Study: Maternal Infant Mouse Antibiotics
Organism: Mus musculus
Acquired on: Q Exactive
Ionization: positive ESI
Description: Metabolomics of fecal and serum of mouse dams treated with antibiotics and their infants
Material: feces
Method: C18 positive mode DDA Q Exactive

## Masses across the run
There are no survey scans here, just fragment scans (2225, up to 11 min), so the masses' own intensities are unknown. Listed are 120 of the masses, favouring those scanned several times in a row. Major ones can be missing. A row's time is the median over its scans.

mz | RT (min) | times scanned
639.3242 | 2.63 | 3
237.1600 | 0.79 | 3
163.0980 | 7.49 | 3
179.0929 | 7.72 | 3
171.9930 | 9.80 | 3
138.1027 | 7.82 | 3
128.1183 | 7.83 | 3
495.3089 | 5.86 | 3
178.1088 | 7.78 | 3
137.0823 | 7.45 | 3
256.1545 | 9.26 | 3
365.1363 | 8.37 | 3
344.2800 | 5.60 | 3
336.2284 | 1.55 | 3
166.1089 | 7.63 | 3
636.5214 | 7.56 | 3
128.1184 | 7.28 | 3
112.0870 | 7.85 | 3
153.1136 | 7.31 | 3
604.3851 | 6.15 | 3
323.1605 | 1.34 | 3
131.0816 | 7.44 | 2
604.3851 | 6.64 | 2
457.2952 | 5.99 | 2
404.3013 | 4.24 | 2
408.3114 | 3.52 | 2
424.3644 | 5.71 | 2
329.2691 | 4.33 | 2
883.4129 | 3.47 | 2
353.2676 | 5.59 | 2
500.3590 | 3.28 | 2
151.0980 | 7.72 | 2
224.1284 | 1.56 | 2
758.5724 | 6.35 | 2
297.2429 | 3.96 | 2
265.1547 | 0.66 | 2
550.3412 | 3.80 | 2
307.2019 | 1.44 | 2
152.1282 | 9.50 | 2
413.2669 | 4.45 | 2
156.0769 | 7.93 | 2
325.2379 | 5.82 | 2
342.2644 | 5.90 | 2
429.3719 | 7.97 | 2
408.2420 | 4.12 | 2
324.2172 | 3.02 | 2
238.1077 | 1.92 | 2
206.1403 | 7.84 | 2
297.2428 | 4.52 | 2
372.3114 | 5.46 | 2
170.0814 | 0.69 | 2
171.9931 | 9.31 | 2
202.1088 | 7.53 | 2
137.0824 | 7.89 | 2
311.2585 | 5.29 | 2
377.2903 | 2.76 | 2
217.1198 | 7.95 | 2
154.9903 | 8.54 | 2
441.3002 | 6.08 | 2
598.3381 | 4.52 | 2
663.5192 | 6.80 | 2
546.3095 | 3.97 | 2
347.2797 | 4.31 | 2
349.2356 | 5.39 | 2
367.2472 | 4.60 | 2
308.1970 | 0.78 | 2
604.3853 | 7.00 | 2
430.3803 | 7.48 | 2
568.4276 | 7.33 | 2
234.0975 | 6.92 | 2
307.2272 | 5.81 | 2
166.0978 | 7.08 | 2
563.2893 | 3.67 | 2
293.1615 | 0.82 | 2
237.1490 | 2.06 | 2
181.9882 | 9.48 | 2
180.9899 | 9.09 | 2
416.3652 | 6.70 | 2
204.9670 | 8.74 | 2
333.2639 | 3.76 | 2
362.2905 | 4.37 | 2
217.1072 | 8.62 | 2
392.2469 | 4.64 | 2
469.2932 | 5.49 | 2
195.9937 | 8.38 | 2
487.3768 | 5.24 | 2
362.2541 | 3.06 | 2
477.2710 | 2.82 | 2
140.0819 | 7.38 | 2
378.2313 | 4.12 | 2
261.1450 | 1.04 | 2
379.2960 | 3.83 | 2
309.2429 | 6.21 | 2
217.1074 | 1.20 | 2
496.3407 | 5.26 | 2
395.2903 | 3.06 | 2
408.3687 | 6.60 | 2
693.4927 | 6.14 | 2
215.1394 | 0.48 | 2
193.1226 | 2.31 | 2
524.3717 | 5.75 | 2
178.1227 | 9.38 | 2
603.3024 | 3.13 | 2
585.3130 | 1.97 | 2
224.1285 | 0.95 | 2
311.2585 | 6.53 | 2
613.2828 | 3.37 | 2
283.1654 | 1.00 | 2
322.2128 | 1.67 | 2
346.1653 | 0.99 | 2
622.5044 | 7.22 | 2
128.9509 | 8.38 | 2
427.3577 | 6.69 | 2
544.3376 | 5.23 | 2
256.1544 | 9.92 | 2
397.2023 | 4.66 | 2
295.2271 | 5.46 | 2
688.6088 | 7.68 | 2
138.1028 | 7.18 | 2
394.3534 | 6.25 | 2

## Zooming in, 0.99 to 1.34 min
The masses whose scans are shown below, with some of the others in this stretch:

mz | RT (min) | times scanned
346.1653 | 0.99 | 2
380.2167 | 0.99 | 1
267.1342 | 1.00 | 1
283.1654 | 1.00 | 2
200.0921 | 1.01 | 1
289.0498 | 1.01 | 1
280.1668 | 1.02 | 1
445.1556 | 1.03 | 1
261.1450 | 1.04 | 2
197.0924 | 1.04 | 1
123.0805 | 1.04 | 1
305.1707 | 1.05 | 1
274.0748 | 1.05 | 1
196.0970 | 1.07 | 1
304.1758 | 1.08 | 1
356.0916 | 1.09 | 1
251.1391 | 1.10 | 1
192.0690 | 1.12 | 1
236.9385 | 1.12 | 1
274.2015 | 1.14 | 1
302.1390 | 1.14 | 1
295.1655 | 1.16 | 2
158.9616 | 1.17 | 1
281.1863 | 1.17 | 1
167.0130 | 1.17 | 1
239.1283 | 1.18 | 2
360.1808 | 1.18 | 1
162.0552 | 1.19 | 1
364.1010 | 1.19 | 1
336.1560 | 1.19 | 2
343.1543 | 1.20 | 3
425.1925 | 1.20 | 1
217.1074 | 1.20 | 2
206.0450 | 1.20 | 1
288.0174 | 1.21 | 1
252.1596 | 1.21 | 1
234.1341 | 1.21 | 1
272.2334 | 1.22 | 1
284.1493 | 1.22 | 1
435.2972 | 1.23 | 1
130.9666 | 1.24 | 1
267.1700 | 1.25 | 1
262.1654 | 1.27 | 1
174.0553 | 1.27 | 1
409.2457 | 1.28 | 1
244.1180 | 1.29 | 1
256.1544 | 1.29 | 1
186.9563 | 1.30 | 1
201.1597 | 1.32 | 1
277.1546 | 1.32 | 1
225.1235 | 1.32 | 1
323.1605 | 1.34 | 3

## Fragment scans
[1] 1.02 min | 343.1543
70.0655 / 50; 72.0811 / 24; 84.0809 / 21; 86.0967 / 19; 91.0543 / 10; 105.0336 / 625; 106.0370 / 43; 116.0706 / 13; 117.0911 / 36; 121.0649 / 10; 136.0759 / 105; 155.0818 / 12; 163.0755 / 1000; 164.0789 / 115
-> Fragment formulas: 163.0755 C10H11O2+, 105.0336 C7H5O+. [M+H]+ of C20H22O5; best candidate, uncertain: Di(propylene glycol) dibenzoate, CC(COCC(C)OC(=O)c1ccccc1)OC(=O)c1ccccc1. Likely class: Benzene and substituted derivatives.
Candidates for C20H22O5 [M+H]+, with the chance of each:
60% Di(propylene glycol) dibenzoate, CC(COCC(C)OC(=O)c1ccccc1)OC(=O)c1ccccc1
11% 2-(2-benzoyloxypropoxy)propyl benzoate, CC(COC(=O)c1ccccc1)OCC(C)OC(=O)c1ccccc1
10% 3-(3-benzoyloxypropoxy)propyl benzoate, O=C(OCCCOCCCOC(=O)c1ccccc1)c1ccccc1
9% 2-(1-benzoyloxypropan-2-yloxy)propyl benzoate, CC(COC(=O)c1ccccc1)OC(C)COC(=O)c1ccccc1
10% not listed

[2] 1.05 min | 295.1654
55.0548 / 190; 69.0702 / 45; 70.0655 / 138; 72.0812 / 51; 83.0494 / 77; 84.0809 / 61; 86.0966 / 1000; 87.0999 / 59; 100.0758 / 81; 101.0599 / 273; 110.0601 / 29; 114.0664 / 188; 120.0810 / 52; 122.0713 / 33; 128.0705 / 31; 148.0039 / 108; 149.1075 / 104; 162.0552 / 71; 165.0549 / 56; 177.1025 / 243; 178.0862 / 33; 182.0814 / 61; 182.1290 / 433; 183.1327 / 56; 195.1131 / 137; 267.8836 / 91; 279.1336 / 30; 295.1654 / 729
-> Peaks explained: 177.1025 C10H13N2O+, 101.0599 C5H9O2+, 86.0966 C5H12N+. Tentatively H-Leu-Tyr-OH, CC(C)CC(N)C(=O)NC(Cc1ccc(O)cc1)C(=O)O or a related isomer (C15H22N2O4, [M+H]+).

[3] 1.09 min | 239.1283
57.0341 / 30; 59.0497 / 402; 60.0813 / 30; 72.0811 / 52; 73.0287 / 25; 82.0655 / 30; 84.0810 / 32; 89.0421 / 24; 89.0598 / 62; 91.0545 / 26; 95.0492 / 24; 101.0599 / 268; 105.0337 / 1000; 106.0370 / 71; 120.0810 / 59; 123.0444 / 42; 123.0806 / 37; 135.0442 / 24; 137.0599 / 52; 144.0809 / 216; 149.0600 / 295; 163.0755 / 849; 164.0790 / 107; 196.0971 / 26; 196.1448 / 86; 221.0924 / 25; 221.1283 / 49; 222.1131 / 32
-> Peaks explained: 163.0755 C10H11O2+, 105.0337 C7H5O+, 59.0497 C3H7O+. Best ion formula, uncertain: C13H19O4+.

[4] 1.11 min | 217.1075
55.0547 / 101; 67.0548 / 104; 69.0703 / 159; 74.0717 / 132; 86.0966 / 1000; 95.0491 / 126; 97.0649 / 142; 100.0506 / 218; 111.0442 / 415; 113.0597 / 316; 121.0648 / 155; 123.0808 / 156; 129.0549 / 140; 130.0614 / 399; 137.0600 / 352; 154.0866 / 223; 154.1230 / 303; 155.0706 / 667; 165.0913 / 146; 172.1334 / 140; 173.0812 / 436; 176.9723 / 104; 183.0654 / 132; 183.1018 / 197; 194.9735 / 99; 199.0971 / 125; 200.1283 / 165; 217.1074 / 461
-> Neutral losses: H2O to 199.0971, C6H10O5 to 55.0547. Small ions: 173.0812 C8H13O4+, 155.0706 C8H11O3+, 113.0597 C6H9O2+, 111.0442 C6H7O2+, 86.0966 C5H12N+. Often a marker: 86.0966 (leucine or isoleucine immonium); isomers are possible.

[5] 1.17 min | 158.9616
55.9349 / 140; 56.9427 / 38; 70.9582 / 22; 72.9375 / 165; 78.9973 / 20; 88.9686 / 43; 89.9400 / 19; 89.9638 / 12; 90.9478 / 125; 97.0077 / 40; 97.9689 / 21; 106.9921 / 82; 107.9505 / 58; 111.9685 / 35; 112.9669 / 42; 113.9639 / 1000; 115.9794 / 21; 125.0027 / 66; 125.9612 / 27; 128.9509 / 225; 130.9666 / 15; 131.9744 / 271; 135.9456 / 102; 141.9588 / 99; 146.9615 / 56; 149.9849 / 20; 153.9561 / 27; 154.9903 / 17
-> Likely salt cluster ion.

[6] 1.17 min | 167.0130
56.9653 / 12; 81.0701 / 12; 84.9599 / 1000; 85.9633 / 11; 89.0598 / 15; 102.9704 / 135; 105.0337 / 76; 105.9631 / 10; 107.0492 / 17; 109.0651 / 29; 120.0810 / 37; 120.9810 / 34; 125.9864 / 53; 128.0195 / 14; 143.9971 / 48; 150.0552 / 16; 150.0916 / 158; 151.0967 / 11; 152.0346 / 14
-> Likely inorganic or metal-containing ion.

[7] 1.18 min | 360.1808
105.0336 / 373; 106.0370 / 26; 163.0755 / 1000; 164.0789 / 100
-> Peaks explained: 163.0755 C10H11O2+, 105.0336 C7H5O+. [M+NH4]+ of C20H22O5; best candidate, uncertain: Di(propylene glycol) dibenzoate, CC(COCC(C)OC(=O)c1ccccc1)OC(=O)c1ccccc1. Likely class: Benzene and substituted derivatives.
Candidates for C20H22O5 [M+NH4]+, with the chance of each:
63% Di(propylene glycol) dibenzoate, CC(COCC(C)OC(=O)c1ccccc1)OC(=O)c1ccccc1
14% 2-(2-benzoyloxypropoxy)propyl benzoate, CC(COC(=O)c1ccccc1)OCC(C)OC(=O)c1ccccc1
6% 2-(1-benzoyloxypropan-2-yloxy)propyl benzoate, CC(COC(=O)c1ccccc1)OC(C)COC(=O)c1ccccc1
4% 3-(3-benzoyloxypropoxy)propyl benzoate, O=C(OCCCOCCCOC(=O)c1ccccc1)c1ccccc1
13% not listed

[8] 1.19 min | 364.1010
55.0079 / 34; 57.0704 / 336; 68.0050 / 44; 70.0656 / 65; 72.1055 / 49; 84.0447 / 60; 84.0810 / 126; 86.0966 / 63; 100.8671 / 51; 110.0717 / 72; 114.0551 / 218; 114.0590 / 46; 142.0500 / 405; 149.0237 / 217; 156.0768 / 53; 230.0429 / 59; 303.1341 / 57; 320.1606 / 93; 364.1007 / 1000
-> Small ions: 142.0500 C6H8NO3+, 114.0551 C5H8NO2+, 110.0717 C5H8N3+, 84.0810 C5H10N+, 57.0704 C4H9+. Often a marker: 110.0717 (histidine immonium), 84.0810 (lysine or pipecolate immonium); isomers are possible.

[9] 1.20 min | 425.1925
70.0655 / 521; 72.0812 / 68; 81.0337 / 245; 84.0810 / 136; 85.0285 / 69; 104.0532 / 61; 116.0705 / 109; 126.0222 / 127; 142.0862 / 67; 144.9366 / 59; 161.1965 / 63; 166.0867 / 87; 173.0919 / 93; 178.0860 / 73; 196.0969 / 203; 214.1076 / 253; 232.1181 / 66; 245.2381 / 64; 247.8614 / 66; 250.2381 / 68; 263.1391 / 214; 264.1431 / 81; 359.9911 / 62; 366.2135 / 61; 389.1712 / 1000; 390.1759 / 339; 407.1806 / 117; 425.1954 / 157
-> C20H29N2O8+; most likely C20H28N2O8 as [M+H]+. No structure assigned. Likely class: Carboxylic acids and derivatives. This scan alone may not settle the call.
Candidates for C20H28N2O8 [M+H]+, with the chance of each:
9% O=C(O)C(Cc1ccccc1)NC(=O)C1CCCN1CC(=O)C(O)C(O)C(O)CO (in silico)
8% O=C(O)C(Cc1ccccc1)NC(=O)C1CCCN1CC1(O)OC(CO)C(O)C1O (in silico)
83% not listed

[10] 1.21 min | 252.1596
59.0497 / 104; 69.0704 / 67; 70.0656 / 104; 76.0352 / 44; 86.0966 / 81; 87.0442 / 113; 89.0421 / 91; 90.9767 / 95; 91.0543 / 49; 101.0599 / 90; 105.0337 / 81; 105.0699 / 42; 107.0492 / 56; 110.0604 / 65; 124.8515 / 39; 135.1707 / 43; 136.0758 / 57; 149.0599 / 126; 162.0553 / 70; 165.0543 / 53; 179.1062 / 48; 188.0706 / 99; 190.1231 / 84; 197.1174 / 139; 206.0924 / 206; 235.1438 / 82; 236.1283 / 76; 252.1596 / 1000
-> Fragment formulas: 197.1174 C11H17O3+, 149.0599 C9H9O2+, 101.0599 C5H9O2+, 87.0442 C4H7O2+, 70.0656 C4H8N+, 59.0497 C3H7O+. Best ion formula, uncertain: C14H22NO3+.

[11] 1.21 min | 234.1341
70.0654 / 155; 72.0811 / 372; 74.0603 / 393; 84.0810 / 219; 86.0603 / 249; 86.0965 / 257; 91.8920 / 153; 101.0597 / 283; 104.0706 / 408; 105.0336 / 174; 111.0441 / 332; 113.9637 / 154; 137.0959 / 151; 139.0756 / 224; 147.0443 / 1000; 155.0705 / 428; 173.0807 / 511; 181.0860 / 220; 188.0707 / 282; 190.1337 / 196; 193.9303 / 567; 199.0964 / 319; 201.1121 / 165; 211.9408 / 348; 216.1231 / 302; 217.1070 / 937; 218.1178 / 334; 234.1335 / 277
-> Peaks explained: 217.1070 C10H17O5+, 173.0807 C8H13O4+, 155.0705 C8H11O3+, 104.0706 C4H10NO2+, 74.0603 C3H8NO+, 72.0811 C4H10N+. C10H20NO5+; most likely C10H19NO5 as [M+H]+. No structure assigned.

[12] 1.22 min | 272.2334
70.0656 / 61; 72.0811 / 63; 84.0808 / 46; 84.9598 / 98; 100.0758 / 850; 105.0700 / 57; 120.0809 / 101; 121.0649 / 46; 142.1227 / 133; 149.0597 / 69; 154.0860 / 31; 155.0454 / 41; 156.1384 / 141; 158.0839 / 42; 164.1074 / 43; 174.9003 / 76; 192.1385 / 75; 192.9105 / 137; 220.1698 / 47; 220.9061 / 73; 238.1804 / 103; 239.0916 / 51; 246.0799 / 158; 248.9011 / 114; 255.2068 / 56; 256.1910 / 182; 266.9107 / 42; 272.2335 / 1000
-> C14H30N3O2+; most likely C14H29N3O2 as [M+H]+. No structure assigned. This scan alone may not settle the call.

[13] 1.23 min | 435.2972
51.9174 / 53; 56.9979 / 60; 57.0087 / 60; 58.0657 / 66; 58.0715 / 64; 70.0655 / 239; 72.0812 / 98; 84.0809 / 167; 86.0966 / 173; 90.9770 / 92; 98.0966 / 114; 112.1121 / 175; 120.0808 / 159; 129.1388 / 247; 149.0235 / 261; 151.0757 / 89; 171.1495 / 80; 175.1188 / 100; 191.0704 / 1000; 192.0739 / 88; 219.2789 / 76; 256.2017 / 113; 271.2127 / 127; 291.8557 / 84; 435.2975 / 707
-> Ranked ion formulas (unconfirmed): C23H39N4O4+ 0.49. Small ions: 129.1388 C7H17N2+, 112.1121 C7H14N+, 86.0966 C5H12N+, 84.0809 C5H10N+, 70.0655 C4H8N+. Often a marker: 86.0966 (leucine or isoleucine immonium), 84.0809 (lysine or pipecolate immonium), 70.0655 (proline immonium); isomers are possible.

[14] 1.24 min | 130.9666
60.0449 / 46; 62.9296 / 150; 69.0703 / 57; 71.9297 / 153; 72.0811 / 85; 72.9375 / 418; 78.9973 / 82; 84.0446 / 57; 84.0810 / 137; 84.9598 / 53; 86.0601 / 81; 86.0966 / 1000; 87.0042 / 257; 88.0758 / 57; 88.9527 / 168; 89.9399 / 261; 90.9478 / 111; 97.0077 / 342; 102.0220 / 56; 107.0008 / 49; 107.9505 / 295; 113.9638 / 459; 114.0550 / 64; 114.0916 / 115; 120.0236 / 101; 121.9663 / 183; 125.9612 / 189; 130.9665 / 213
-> Probably not a sample metabolite as such: iron adduct ion, FeC2H5NO2+.

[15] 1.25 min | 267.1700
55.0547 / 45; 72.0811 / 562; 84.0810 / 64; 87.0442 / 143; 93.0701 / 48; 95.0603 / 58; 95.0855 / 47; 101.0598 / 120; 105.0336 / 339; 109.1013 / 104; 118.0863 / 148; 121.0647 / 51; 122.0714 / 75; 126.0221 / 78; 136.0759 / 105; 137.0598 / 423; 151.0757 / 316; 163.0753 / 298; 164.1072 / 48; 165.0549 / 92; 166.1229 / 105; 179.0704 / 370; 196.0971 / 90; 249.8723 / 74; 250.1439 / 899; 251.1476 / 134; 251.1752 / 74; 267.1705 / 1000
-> Peaks explained: 250.1439 C14H20NO3+, 72.0811 C4H10N+. Composition C14H23N2O3+; not identified further. Likely class: Phenols.

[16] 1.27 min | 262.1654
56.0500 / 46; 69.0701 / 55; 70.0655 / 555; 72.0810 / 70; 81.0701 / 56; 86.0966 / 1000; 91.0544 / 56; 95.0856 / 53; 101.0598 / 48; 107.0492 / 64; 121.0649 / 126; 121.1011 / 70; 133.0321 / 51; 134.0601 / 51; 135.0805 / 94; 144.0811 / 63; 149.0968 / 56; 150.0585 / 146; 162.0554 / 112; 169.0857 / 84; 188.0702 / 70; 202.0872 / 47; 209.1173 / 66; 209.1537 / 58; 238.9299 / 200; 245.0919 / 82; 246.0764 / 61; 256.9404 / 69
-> C12H24NO5+; most likely C12H23NO5 as [M+H]+. No structure assigned. Likely class: Carboxylic acids and derivatives. This scan alone may not settle the call.
Candidates for C12H23NO5 [M+H]+, with the chance of each:
10% CC(C)CC(NC(=O)C(O)C(C)(C)CO)C(=O)O
3% CCC(C)C(NC(=O)C(O)C(C)(C)CO)C(=O)O (in silico)
87% not listed

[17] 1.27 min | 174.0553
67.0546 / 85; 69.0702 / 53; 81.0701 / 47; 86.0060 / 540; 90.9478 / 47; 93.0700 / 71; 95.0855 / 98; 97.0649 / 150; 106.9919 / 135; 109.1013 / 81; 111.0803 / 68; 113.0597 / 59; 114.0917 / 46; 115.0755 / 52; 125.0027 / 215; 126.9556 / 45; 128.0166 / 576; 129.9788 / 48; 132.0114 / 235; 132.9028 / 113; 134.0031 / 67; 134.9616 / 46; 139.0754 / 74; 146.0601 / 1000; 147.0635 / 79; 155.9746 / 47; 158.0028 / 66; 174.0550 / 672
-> C10H8NO2+; most likely C10H7NO2 as [M+H]+. No structure assigned.

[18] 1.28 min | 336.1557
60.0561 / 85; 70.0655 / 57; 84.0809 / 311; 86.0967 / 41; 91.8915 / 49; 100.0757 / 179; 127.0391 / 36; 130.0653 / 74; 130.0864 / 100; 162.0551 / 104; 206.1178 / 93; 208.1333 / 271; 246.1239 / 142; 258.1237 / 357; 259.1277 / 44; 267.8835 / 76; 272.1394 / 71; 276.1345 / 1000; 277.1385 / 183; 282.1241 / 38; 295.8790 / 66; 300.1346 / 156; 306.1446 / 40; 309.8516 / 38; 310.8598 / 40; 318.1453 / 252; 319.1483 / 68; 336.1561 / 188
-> Assigned product ions: 276.1345 C14H18N3O3+, 258.1237 C14H16N3O2+, 84.0809 C5H10N+. Composition C16H22N3O5+; not identified further.

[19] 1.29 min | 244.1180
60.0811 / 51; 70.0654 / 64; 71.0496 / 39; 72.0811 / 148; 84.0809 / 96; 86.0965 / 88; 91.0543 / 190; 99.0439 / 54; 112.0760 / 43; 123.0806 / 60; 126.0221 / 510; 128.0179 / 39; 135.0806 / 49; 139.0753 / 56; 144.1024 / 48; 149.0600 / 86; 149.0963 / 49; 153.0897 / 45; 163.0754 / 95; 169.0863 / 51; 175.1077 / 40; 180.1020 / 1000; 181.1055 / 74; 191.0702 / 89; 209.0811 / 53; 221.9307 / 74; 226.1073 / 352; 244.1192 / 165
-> Best ion formula, uncertain: C11H18NO5+.

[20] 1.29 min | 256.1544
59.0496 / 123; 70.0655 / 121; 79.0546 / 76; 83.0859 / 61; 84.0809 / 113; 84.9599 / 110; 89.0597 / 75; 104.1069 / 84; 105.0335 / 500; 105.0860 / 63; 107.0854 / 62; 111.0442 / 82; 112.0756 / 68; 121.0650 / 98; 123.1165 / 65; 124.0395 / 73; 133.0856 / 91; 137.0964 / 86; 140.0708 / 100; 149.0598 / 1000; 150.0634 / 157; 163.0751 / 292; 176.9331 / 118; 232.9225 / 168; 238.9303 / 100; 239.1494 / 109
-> Assigned product ions: 163.0751 C10H11O2+, 137.0964 C9H13O+, 133.0856 C6H13O3+, 121.0650 C8H9O+, 105.0335 C7H5O+, 59.0496 C3H7O+. C13H22NO4+; most likely C13H18O4 as [M+NH4]+. No structure assigned.

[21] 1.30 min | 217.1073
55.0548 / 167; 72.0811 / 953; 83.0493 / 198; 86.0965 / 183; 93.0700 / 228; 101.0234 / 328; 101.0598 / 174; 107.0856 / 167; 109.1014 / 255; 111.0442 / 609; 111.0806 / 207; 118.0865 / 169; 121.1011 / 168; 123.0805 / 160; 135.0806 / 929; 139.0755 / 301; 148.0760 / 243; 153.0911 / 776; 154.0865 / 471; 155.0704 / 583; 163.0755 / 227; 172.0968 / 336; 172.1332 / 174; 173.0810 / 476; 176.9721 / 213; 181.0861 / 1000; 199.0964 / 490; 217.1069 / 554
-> Appears at about the same time as scan 11, and together they fit one molecule, C10H19NO5, as [M+H]+ there and [M+H-NH3]+ here. From this scan alone: Neutral losses: H2O to 199.0964, 2 H2O to 181.0861, 3 H2O to 163.0755, CH2O2 + H2O to 153.0911. Small ions: 173.0810 C8H13O4+, 155.0704 C8H11O3+, 153.0911 C9H13O2+, 111.0442 C6H7O2+, 72.0811 C4H10N+.

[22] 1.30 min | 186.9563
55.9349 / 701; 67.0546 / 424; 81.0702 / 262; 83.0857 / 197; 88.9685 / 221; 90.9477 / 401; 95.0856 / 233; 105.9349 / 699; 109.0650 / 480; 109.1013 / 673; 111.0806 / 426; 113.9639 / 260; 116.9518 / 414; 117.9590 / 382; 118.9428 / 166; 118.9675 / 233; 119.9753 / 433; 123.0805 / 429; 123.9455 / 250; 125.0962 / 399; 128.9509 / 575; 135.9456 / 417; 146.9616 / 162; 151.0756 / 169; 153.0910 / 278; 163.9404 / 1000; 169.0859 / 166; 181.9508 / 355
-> Likely inorganic or metal-containing ion.

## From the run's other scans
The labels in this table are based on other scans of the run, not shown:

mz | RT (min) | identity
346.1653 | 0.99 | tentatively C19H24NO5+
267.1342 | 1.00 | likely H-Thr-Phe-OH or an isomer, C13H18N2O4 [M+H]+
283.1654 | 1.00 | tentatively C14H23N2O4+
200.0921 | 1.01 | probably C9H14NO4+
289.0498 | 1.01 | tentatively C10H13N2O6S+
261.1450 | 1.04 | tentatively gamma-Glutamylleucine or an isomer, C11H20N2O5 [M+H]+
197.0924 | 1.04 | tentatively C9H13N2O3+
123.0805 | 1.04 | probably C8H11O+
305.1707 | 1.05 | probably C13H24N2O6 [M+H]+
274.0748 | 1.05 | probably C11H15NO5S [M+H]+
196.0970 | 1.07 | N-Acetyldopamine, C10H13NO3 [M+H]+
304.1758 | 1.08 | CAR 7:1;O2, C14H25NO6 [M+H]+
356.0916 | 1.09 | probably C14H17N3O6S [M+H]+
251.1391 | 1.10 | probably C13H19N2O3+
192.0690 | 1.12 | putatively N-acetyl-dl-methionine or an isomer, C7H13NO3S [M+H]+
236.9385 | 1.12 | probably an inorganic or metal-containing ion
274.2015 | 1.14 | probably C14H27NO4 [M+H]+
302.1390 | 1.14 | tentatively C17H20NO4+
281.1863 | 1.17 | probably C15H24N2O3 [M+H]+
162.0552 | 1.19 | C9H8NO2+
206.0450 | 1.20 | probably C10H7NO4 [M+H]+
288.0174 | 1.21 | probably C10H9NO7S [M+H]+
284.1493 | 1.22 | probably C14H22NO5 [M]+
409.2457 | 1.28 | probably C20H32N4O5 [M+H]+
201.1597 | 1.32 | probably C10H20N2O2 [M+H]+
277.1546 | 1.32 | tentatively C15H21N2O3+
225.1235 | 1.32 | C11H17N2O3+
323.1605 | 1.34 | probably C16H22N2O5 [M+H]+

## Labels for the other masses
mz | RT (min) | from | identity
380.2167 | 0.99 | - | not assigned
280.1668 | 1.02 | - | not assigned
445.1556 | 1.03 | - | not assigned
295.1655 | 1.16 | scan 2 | tentatively H-Leu-Tyr-OH or an isomer, C15H22N2O4 [M+H]+
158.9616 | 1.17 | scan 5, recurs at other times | probably a salt cluster ion (perhaps background, or a peak's tail)
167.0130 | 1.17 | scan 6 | probably an inorganic or metal-containing ion
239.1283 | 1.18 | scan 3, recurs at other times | tentatively C13H19O4+ (perhaps background, or a peak's tail)
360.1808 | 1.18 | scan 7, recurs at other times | tentatively Di(propylene glycol) dibenzoate, C20H22O5 [M+NH4]+, usually a lab contaminant (perhaps background, or a peak's tail)
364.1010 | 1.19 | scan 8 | not assigned
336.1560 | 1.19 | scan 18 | C16H22N3O5+
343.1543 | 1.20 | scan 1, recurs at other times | tentatively Di(propylene glycol) dibenzoate, C20H22O5 [M+H]+, usually a lab contaminant (perhaps background, or a peak's tail)
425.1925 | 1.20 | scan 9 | probably C20H28N2O8 [M+H]+
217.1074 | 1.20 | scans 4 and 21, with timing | probably [M+H-NH3]+ of the molecule that gives 234.1341 (C10H19NO5)
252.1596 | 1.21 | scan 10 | tentatively C14H22NO3+
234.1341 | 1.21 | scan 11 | probably C10H19NO5 [M+H]+
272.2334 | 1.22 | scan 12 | probably C14H29N3O2 [M+H]+
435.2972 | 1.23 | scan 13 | not assigned
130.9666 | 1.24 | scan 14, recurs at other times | probably an iron adduct ion (perhaps background, or a peak's tail)
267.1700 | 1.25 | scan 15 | C14H23N2O3+
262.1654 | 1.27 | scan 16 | probably C12H23NO5 [M+H]+
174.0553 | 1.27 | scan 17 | probably C10H7NO2 [M+H]+
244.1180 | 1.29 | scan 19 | tentatively C11H18NO5+
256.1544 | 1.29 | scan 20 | probably C13H18O4 [M+NH4]+
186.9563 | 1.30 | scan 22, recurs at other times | probably an inorganic or metal-containing ion (perhaps background, or a peak's tail)

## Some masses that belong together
- At 1.21 min, 2 masses probably come from one molecule, C10H19NO5: 234.1341 [M+H]+ and 217.1074 [M+H-NH3]+.